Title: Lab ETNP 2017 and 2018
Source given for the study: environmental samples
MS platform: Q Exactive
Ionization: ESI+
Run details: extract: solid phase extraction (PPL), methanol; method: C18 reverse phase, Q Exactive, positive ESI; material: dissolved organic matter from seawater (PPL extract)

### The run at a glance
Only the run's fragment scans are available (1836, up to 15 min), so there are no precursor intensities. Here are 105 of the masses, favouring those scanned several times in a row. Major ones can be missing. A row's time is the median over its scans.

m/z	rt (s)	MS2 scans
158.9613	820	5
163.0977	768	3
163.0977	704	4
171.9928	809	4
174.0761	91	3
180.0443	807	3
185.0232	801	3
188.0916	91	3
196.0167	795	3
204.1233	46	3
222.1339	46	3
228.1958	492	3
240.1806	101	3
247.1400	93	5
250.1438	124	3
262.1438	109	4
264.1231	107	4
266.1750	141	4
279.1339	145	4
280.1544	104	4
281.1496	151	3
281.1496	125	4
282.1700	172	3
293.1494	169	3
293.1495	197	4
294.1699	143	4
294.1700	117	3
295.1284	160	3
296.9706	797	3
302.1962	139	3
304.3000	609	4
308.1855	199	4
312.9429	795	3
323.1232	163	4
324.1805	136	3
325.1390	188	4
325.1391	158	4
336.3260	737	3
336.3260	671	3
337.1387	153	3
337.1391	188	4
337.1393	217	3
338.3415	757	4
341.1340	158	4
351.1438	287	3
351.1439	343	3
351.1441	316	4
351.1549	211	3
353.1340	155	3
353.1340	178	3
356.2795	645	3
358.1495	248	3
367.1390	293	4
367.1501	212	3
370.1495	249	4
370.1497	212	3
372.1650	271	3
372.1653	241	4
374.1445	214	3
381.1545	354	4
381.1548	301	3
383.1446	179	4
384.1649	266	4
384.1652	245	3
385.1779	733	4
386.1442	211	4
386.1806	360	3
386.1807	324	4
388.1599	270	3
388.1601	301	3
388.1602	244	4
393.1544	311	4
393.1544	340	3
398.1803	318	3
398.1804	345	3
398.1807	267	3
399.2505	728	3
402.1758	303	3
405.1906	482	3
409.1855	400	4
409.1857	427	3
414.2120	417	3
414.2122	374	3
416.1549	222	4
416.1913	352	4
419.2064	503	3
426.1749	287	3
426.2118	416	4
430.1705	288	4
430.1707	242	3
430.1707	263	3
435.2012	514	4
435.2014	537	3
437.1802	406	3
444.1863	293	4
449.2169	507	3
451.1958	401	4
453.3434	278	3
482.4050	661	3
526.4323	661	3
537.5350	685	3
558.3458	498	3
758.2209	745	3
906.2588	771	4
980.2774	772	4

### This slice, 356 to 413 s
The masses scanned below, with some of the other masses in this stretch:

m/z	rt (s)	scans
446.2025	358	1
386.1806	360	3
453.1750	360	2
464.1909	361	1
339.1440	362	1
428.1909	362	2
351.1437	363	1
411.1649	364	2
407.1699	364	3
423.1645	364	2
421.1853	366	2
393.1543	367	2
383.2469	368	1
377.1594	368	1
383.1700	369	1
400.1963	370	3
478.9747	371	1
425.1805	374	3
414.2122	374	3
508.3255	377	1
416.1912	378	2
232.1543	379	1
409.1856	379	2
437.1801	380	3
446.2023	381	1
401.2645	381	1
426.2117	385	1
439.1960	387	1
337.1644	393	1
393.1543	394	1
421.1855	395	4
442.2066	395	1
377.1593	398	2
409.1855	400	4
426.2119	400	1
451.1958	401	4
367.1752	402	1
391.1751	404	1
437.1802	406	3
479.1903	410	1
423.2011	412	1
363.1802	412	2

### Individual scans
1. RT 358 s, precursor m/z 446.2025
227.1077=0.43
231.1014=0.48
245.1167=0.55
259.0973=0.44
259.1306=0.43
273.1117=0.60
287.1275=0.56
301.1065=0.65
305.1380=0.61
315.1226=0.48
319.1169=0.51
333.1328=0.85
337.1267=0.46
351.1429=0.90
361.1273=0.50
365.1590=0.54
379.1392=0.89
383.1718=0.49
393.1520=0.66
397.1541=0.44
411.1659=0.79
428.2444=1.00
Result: Likely formula C20H28O10 ([M+NH4]+, ion C20H32NO10+). (p = 0.89).
Annotated peaks: 227.1077: C15H15O2+ | 231.1014: C14H15O3+ | 245.1167: C15H17O3+ | 287.1275: C17H19O4+ | 301.1065: C17H17O5+ | 305.1380: C17H21O5+ | 315.1226: C18H19O5+ | 319.1169: C17H19O6+ | 333.1328: C18H21O6+ | 351.1429: C18H23O7+ | 361.1273: C19H21O7+ | 365.1590: C19H25O7+ | 379.1392: C19H23O8+ | 411.1659: C20H27O9+ (H2O + NH3 lost)

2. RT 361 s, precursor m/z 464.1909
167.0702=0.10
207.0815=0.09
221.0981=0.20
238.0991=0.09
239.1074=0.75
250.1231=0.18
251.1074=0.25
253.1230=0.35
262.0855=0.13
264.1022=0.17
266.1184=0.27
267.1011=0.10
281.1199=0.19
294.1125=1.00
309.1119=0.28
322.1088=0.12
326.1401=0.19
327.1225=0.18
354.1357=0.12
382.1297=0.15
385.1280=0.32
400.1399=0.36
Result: Unknown.

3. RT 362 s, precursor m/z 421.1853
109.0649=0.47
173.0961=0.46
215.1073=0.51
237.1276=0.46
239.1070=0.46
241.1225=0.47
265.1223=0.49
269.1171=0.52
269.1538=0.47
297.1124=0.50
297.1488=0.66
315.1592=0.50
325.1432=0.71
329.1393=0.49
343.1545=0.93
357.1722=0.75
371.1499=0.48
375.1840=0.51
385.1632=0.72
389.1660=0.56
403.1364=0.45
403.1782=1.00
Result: Likely formula C22H28O8 ([M+H]+, ion C22H29O8+). (p = 0.93).
Annotated peaks: 109.0649: C7H9O+ | 173.0961: C12H13O+ | 215.1073: C14H15O2+ | 237.1276: C17H17O+ (C5H12O7 lost) | 239.1070: C16H15O2+ (C6H14O6 lost) | 241.1225: C16H17O2+ (C6H12O6 lost) | 269.1171: C17H17O3+ (C5H12O5 lost) | 269.1538: C18H21O2+ (C4H8O6 lost) | 297.1488: C19H21O3+ (C3H8O5 lost) | 315.1592: C19H23O4+ (C3H6O4 lost) | 325.1432: C20H21O4+ | 329.1393: C19H21O5+ (C3H8O3 lost) | 343.1545: C20H23O5+ (C2H6O3 lost) | 371.1499: C21H23O6+

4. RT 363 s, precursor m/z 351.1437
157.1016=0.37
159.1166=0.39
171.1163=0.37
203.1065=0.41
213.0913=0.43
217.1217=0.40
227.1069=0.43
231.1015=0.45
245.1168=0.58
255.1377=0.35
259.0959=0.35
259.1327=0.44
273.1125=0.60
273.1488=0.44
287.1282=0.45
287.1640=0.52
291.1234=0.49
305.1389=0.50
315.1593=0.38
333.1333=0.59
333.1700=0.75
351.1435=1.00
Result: Likely formula C18H22O7 ([M+H]+, ion C18H23O7+). (p = 0.89).
Annotated peaks: 157.1016: C12H13+ (C6H10O7 lost) | 159.1166: C12H15+ (C6H8O7 lost) | 171.1163: C13H15+ (C5H8O7 lost) | 203.1065: C13H15O2+ (C5H8O5 lost) | 213.0913: C14H13O2+ (C4H10O5 lost) | 217.1217: C14H17O2+ (C4H6O5 lost) | 227.1069: C15H15O2+ (C3H8O5 lost) | 231.1015: C14H15O3+ (C4H8O4 lost) | 245.1168: C15H17O3+ (C3H6O4 lost) | 255.1377: C17H19O2+ (CH4O5 lost) | 259.0959: C15H15O4+ (C3H8O3 lost) | 259.1327: C16H19O3+ (C2H4O4 lost) | 273.1125: C16H17O4+ (C2H6O3 lost) | 273.1488: C17H21O3+ (CH2O4 lost) | 287.1282: C17H19O4+ (CH2O2 + H2O lost) | 291.1234: C16H19O5+ (C2H4O2 lost) | 305.1389: C17H21O5+ (CH2O2 lost) | 333.1333: C18H21O6+ (H2O lost) | 351.1435: precursor

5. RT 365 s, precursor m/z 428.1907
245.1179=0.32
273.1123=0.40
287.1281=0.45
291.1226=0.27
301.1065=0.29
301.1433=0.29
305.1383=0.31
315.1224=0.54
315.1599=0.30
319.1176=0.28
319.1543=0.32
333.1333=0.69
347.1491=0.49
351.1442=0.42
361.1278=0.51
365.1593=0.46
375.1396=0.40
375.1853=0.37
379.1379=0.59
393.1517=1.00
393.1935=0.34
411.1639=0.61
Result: Likely formula C20H26O9 ([M+NH4]+, ion C20H30NO9+). (p = 0.95).
Annotated peaks: 245.1179: C15H17O3+ (C5H13NO6 lost) | 287.1281: C17H19O4+ | 291.1226: C16H19O5+ (C4H11NO4 lost) | 301.1065: C17H17O5+ | 301.1433: C18H21O4+ | 305.1383: C17H21O5+ (C3H9NO4 lost) | 315.1224: C18H19O5+ | 315.1599: C19H23O4+ | 319.1176: C17H19O6+ | 319.1543: C18H23O5+ (C2H7NO4 lost) | 333.1333: C18H21O6+ | 347.1491: C19H23O6+ | 351.1442: C18H23O7+ (C2H7NO2 lost) | 361.1278: C19H21O7+ | 365.1593: C19H25O7+ (CH5NO2 lost) | 379.1379: C19H23O8+ | 411.1639: C20H27O9+ (NH3 lost)

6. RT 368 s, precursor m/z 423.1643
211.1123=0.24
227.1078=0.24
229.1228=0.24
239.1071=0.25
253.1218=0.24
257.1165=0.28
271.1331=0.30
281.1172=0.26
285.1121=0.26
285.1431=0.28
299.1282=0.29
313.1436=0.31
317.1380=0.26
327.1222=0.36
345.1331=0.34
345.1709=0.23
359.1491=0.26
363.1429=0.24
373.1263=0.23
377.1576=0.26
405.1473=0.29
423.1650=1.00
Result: Likely formula C21H26O9 ([M+H]+, ion C21H27O9+). (p = 0.88).
Annotated peaks: 211.1123: C15H15O+ | 229.1228: C15H17O2+ (C6H10O7 lost) | 239.1071: C16H15O2+ (C5H12O7 lost) | 253.1218: C17H17O2+ (C4H10O7 lost) | 257.1165: C16H17O3+ (C5H10O6 lost) | 271.1331: C17H19O3+ (C4H8O6 lost) | 281.1172: C18H17O3+ | 285.1121: C17H17O4+ (C4H10O5 lost) | 299.1282: C18H19O4+ (C3H8O5 lost) | 313.1436: C19H21O4+ (C2H6O5 lost) | 317.1380: C18H21O5+ (C3H6O4 lost) | 327.1222: C19H19O5+ | 345.1331: C19H21O6+ (C2H6O3 lost) | 345.1709: C20H25O5+ (CH2O4 lost) | 359.1491: C20H23O6+ (CH2O2 + H2O lost) | 363.1429: C19H23O7+ (C2H4O2 lost) | 423.1650: precursor

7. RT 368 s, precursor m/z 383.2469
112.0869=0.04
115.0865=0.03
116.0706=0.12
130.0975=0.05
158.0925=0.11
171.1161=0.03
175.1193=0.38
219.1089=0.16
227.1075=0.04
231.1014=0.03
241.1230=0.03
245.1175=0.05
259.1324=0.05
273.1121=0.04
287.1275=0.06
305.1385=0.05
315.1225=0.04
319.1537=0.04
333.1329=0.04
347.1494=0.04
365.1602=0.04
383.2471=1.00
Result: Small ions: 158.0925 C6H12N3O2+, 130.0975 C5H12N3O+, 116.0706 C5H10NO2+, 115.0865 C5H11N2O+, 112.0869 C5H10N3+.

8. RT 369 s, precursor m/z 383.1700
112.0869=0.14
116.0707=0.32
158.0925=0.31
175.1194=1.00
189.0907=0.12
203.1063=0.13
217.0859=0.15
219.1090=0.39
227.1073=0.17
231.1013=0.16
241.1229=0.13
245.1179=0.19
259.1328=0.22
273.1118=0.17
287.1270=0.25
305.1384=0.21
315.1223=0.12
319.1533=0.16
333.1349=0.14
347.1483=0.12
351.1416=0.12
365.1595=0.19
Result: Likely formula C19H26O8 ([M+H]+, ion C19H27O8+). (p = 0.70).
Annotated peaks: 189.0907: C12H13O2+ (C7H14O6 lost) | 203.1063: C13H15O2+ (C6H12O6 lost) | 217.0859: C13H13O3+ (C6H14O5 lost) | 231.1013: C14H15O3+ (C5H12O5 lost) | 241.1229: C16H17O2+ | 245.1179: C15H17O3+ (C4H10O5 lost) | 259.1328: C16H19O3+ (C3H8O5 lost) | 273.1118: C16H17O4+ | 287.1270: C17H19O4+ | 305.1384: C17H21O5+ (C2H6O3 lost) | 315.1223: C18H19O5+ | 319.1533: C18H23O5+ (CH2O2 + H2O lost) | 347.1483: C19H23O6+ (2 H2O lost) | 365.1595: C19H25O7+ (H2O lost)
Possible structures for C19H26O8 [M+H]+ (probability): Spathulin, C=C1C(=O)OC2C(OC(C)=O)C(C)C3C(O)CC(O)C3(C)C(OC(C)=O)C12 (21%) | C=C1C(=O)OC2CC3(C)C(O)CCC(O)(COC(C)=O)C3C(OC(C)=O)C12 (18%) | C=C1C(=O)OC2C(O)C(C)C3C(OC(C)=O)CC(O)C3(C)C(OC(C)=O)C12 (6%) | not listed (55%)

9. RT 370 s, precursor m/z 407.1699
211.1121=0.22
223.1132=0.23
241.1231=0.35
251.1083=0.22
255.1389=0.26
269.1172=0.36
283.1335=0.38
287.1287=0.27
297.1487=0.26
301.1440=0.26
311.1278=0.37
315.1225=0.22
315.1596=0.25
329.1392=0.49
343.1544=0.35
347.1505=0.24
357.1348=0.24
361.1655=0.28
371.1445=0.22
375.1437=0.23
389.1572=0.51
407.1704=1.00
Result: Likely formula C21H26O8 ([M+H]+, ion C21H27O8+). (p = 0.93).
Annotated peaks: 211.1121: C15H15O+ (C6H12O7 lost) | 241.1231: C16H17O2+ (C5H10O6 lost) | 255.1389: C17H19O2+ (C4H8O6 lost) | 269.1172: C17H17O3+ (C4H10O5 lost) | 283.1335: C18H19O3+ (C3H8O5 lost) | 287.1287: C17H19O4+ (C4H8O4 lost) | 297.1487: C19H21O3+ (C2H6O5 lost) | 301.1440: C18H21O4+ (C3H6O4 lost) | 311.1278: C19H19O4+ | 315.1225: C18H19O5+ (C3H8O3 lost) | 315.1596: C19H23O4+ (C2H4O4 lost) | 329.1392: C19H21O5+ (C2H6O3 lost) | 343.1544: C20H23O5+ (CH2O2 + H2O lost) | 361.1655: C20H25O6+ (CH2O2 lost) | 375.1437: C20H23O7+ (CH4O lost) | 407.1704: precursor

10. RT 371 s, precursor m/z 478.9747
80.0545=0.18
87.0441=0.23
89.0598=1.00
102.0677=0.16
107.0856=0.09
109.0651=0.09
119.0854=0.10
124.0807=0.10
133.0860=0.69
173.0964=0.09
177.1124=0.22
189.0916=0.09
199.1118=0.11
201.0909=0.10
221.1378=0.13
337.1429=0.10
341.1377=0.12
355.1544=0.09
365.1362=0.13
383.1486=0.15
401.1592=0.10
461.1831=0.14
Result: Small ions: 133.0860 C6H13O3+, 119.0854 C9H11+, 109.0651 C7H9O+, 107.0856 C8H11+, 89.0598 C4H9O2+, 87.0441 C4H7O2+.

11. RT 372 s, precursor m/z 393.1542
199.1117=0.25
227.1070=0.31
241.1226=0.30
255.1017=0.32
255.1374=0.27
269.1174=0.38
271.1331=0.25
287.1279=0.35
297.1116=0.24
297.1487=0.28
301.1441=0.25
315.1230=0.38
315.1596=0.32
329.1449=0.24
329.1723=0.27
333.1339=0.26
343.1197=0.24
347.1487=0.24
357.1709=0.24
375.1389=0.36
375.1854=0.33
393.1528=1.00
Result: Likely formula C20H24O8 ([M+H]+, ion C20H25O8+). (p = 0.88).
Annotated peaks: 199.1117: C14H15O+ (C6H10O7 lost) | 227.1070: C15H15O2+ (C5H10O6 lost) | 241.1226: C16H17O2+ (C4H8O6 lost) | 255.1017: C16H15O3+ (C4H10O5 lost) | 255.1374: C17H19O2+ (C3H6O6 lost) | 269.1174: C17H17O3+ (C3H8O5 lost) | 271.1331: C17H19O3+ (C3H6O5 lost) | 287.1279: C17H19O4+ (C3H6O4 lost) | 297.1116: C18H17O4+ | 297.1487: C19H21O3+ (CH4O5 lost) | 301.1441: C18H21O4+ (C2H4O4 lost) | 315.1230: C18H19O5+ (C2H6O3 lost) | 315.1596: C19H23O4+ (CH2O4 lost) | 333.1339: C18H21O6+ (C2H4O2 lost) | 347.1487: C19H23O6+ (CH2O2 lost) | 393.1528: precursor

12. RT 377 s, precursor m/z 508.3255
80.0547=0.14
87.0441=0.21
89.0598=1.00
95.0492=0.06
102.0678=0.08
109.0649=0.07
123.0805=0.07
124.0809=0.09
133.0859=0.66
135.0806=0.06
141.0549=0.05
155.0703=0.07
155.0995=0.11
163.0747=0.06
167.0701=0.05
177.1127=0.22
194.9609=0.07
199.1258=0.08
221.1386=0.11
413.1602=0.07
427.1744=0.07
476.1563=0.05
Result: Best ion formula, uncertain: C28H46NO7+. This scan alone may not settle the call. (p = 0.74).
Annotated peaks: 87.0441: C4H7O2+ | 95.0492: C6H7O+ | 109.0649: C7H9O+ | 123.0805: C8H11O+ | 135.0806: C9H11O+ | 141.0549: C7H9O3+ | 155.0703: C8H11O3+ | 163.0747: C10H11O2+ | 167.0701: C9H11O3+

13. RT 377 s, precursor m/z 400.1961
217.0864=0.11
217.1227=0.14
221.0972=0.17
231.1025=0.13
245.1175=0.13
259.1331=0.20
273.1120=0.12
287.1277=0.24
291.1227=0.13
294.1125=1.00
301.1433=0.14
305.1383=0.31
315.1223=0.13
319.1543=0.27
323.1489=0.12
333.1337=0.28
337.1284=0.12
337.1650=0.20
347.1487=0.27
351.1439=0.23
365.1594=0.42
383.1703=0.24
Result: Likely formula C19H26O8 ([M+NH4]+, ion C19H30NO8+). (p = 0.96).
Annotated peaks: 217.0864: C13H13O3+ | 217.1227: C14H17O2+ (C5H13NO6 lost) | 259.1331: C16H19O3+ | 273.1120: C16H17O4+ | 287.1277: C17H19O4+ | 291.1227: C16H19O5+ | 301.1433: C18H21O4+ | 305.1383: C17H21O5+ | 315.1223: C18H19O5+ | 319.1543: C18H23O5+ | 323.1489: C17H23O6+ (C2H7NO2 lost) | 333.1337: C18H21O6+ | 337.1284: C17H21O7+ | 337.1650: C18H25O6+ (CH5NO2 lost) | 347.1487: C19H23O6+ (2 H2O + NH3 lost) | 351.1439: C18H23O7+ | 365.1594: C19H25O7+ (H2O + NH3 lost) | 383.1703: C19H27O8+ (NH3 lost)

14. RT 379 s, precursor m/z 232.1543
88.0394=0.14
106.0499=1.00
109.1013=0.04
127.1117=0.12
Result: Ion formula C11H22NO4+; adduct and structure open. (p = 1.00).
Annotated peaks: 88.0394: C3H6NO2+ (C8H16O2 lost) | 106.0499: C3H8NO3+ (C8H14O lost) | 127.1117: C8H15O+ (C3H7NO3 lost)

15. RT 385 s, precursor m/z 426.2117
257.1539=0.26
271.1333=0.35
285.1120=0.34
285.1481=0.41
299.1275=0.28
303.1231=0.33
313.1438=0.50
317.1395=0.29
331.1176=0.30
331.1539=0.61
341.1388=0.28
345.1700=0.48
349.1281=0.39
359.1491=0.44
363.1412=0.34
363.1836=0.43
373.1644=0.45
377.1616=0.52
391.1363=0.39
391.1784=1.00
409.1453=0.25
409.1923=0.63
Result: Likely formula C21H28O8 ([M+NH4]+, ion C21H32NO8+). (p = 0.96).
Annotated peaks: 257.1539: C17H21O2+ (C4H11NO6 lost) | 285.1481: C18H21O3+ | 299.1275: C18H19O4+ | 313.1438: C19H21O4+ | 317.1395: C18H21O5+ | 331.1176: C18H19O6+ | 331.1539: C19H23O5+ | 341.1388: C20H21O5+ | 345.1700: C20H25O5+ | 349.1281: C18H21O7+ | 359.1491: C20H23O6+ | 373.1644: C21H25O6+ (2 H2O + NH3 lost)

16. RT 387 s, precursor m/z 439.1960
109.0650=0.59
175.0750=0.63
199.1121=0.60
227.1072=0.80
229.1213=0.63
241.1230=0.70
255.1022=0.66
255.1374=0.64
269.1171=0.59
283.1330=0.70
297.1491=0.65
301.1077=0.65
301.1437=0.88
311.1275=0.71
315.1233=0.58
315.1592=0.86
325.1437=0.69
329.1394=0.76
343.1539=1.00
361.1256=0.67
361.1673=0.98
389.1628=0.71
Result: Ion formula C22H31O9+; adduct and structure open. (p = 0.93).
Annotated peaks: 109.0650: C7H9O+ | 175.0750: C11H11O2+ | 199.1121: C14H15O+ | 227.1072: C15H15O2+ | 241.1230: C16H17O2+ (C6H14O7 lost) | 255.1374: C17H19O2+ (C5H12O7 lost) | 297.1491: C19H21O3+ | 301.1437: C18H21O4+ (C4H10O5 lost) | 311.1275: C19H19O4+ | 315.1592: C19H23O4+ (C3H8O5 lost) | 325.1437: C20H21O4+ | 329.1394: C19H21O5+ | 343.1539: C20H23O5+

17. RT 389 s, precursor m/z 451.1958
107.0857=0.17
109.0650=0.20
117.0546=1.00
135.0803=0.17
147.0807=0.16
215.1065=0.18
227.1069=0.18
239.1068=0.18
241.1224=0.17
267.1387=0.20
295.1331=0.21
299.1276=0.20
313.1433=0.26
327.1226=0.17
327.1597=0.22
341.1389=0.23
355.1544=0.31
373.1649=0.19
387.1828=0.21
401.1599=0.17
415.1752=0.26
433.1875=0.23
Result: Best ion formula, uncertain: C23H31O9+. (p = 0.86).
Annotated peaks: 107.0857: C8H11+ | 109.0650: C7H9O+ | 117.0546: C5H9O3+ | 135.0803: C9H11O+ | 147.0807: C10H11O+ | 215.1065: C14H15O2+ | 227.1069: C15H15O2+ | 239.1068: C16H15O2+ | 241.1224: C16H17O2+ | 267.1387: C18H19O2+ (C5H12O7 lost) | 299.1276: C18H19O4+ (C5H12O5 lost) | 313.1433: C19H21O4+ (C4H10O5 lost) | 327.1597: C20H23O4+ (C3H8O5 lost) | 341.1389: C20H21O5+ | 355.1544: C21H23O5+ | 373.1649: C21H25O6+ (C2H6O3 lost) | 401.1599: C22H25O7+ | 415.1752: C23H27O7+ (2 H2O lost)

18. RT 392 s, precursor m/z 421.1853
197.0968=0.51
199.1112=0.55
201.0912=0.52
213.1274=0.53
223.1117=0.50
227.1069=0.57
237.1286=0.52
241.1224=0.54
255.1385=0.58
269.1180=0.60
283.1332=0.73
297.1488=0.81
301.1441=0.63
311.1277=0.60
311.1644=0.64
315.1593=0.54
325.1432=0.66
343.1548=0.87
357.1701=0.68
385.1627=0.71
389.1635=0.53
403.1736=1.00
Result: Likely formula C22H28O8 ([M+H]+, ion C22H29O8+). (p = 0.86).
Annotated peaks: 197.0968: C14H13O+ | 199.1112: C14H15O+ | 201.0912: C13H13O2+ | 213.1274: C15H17O+ | 223.1117: C16H15O+ (C6H14O7 lost) | 227.1069: C15H15O2+ (C7H14O6 lost) | 241.1224: C16H17O2+ (C6H12O6 lost) | 255.1385: C17H19O2+ (C5H10O6 lost) | 269.1180: C17H17O3+ (C5H12O5 lost) | 283.1332: C18H19O3+ (C4H10O5 lost) | 297.1488: C19H21O3+ (C3H8O5 lost) | 301.1441: C18H21O4+ (C4H8O4 lost) | 311.1277: C19H19O4+ | 311.1644: C20H23O3+ (C2H6O5 lost) | 315.1593: C19H23O4+ (C3H6O4 lost) | 325.1432: C20H21O4+ | 343.1548: C20H23O5+ (C2H6O3 lost) | 357.1701: C21H25O5+ (CH2O2 + H2O lost)

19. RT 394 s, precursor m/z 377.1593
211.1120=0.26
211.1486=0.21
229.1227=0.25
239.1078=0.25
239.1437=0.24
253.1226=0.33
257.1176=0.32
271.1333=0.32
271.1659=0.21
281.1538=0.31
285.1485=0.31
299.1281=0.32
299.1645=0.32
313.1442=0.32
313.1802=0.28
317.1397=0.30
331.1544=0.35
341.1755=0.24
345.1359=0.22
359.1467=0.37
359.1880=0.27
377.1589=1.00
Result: Ion formula C20H25O7+; adduct and structure open. (p = 1.00).
Annotated peaks: 211.1120: C15H15O+ (C5H10O6 lost) | 211.1486: C16H19+ (C4H6O7 lost) | 229.1227: C15H17O2+ (C5H8O5 lost) | 239.1437: C17H19O+ (C3H6O6 lost) | 253.1226: C17H17O2+ (C3H8O5 lost) | 257.1176: C16H17O3+ (C4H8O4 lost) | 271.1333: C17H19O3+ (C3H6O4 lost) | 281.1538: C19H21O2+ (CH4O5 lost) | 285.1485: C18H21O3+ (C2H4O4 lost) | 299.1281: C18H19O4+ (C2H6O3 lost) | 299.1645: C19H23O3+ (CH2O4 lost) | 313.1442: C19H21O4+ (CH2O2 + H2O lost) | 331.1544: C19H23O5+ (CH2O2 lost) | 377.1589: precursor

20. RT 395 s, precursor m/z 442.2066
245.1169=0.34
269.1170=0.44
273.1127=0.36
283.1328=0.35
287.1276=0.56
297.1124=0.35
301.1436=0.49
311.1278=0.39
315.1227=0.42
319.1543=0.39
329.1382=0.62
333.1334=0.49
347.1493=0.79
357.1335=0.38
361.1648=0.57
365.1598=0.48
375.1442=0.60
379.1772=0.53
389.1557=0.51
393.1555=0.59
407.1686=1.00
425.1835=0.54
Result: Likely formula C21H28O9 ([M+NH4]+, ion C21H32NO9+). (p = 0.97).
Annotated peaks: 245.1169: C15H17O3+ (C6H15NO6 lost) | 283.1328: C18H19O3+ | 297.1124: C18H17O4+ | 301.1436: C18H21O4+ | 311.1278: C19H19O4+ | 315.1227: C18H19O5+ | 319.1543: C18H23O5+ (C3H9NO4 lost) | 329.1382: C19H21O5+ | 333.1334: C18H21O6+ | 347.1493: C19H23O6+ | 357.1335: C20H21O6+ | 361.1648: C20H25O6+ | 365.1598: C19H25O7+ (C2H7NO2 lost) | 375.1442: C20H23O7+ | 393.1555: C20H25O8+

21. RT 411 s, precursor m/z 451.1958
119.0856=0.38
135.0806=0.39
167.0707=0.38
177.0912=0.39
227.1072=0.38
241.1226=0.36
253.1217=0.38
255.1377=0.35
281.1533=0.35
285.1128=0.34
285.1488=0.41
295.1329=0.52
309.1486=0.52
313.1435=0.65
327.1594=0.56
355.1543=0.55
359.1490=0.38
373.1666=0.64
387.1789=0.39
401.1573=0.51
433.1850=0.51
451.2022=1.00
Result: Likely formula C23H30O9 ([M+H]+, ion C23H31O9+). (p = 0.84).
Annotated peaks: 119.0856: C9H11+ | 135.0806: C9H11O+ | 167.0707: C9H11O3+ | 177.0912: C11H13O2+ | 227.1072: C15H15O2+ | 241.1226: C16H17O2+ | 253.1217: C17H17O2+ (C6H14O7 lost) | 255.1377: C17H19O2+ (C6H12O7 lost) | 281.1533: C19H21O2+ (C4H10O7 lost) | 285.1128: C17H17O4+ (C6H14O5 lost) | 285.1488: C18H21O3+ (C5H10O6 lost) | 309.1486: C20H21O3+ | 313.1435: C19H21O4+ (C4H10O5 lost) | 327.1594: C20H23O4+ (C3H8O5 lost) | 355.1543: C21H23O5+ | 359.1490: C20H23O6+ (C3H8O3 lost) | 433.1850: C23H29O8+ (H2O lost)

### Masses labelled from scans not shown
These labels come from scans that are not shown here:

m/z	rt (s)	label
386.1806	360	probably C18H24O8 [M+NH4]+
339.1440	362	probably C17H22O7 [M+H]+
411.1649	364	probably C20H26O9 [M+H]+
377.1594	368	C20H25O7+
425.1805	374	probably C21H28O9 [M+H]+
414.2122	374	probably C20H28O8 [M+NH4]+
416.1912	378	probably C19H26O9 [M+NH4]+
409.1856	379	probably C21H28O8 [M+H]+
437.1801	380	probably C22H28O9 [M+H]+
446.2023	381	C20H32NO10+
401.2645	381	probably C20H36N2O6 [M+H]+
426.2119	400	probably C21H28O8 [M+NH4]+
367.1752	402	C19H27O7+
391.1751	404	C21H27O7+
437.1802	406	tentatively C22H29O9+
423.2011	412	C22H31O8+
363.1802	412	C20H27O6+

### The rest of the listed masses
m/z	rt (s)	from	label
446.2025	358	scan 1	probably C20H28O10 [M+NH4]+
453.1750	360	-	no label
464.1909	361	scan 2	no label
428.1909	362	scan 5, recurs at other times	probably C20H26O9 [M+NH4]+ (perhaps background, or a peak's tail)
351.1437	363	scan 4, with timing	probably [M+H-H2O]+ of the molecule that gives 386.1806 (C18H24O8)
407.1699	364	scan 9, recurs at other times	probably C21H26O8 [M+H]+ (perhaps background, or a peak's tail)
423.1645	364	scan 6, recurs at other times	probably C21H26O9 [M+H]+ (perhaps background, or a peak's tail)
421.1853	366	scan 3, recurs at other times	probably C22H28O8 [M+H]+ (perhaps background, or a peak's tail)
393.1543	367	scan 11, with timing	probably [M+H-H2O]+ of the molecule that gives 411.1649 (C20H26O9)
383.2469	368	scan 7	no label
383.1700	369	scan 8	probably C19H26O8 [M+H]+
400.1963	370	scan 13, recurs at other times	probably C19H26O8 [M+NH4]+ (perhaps background, or a peak's tail)
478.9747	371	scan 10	no label
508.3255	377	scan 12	tentatively C28H46NO7+
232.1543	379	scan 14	C11H22NO4+
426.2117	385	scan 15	probably C21H28O8 [M+NH4]+
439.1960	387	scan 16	C22H31O9+
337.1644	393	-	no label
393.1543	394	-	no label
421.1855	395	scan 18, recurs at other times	probably C22H28O8 [M+H]+ (perhaps background, or a peak's tail)
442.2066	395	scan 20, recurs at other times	probably C21H28O9 [M+NH4]+ (perhaps background, or a peak's tail)
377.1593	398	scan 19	C20H25O7+
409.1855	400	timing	probably [M+H]+ of the molecule that gives 426.2119 (C21H28O8)
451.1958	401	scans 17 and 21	probably C23H30O9 [M+H]+
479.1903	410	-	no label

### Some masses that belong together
- At 360 s, 2 masses probably come from one molecule, C18H24O8: 386.1806 [M+NH4]+ and 351.1437 [M+H-H2O]+.
- At 364 s, 2 masses probably come from one molecule, C20H26O9: 411.1649 [M+H]+ and 393.1543 [M+H-H2O]+.
- At 400 s, 2 masses probably come from one molecule, C21H28O8: 426.2119 [M+NH4]+ and 409.1855 [M+H]+.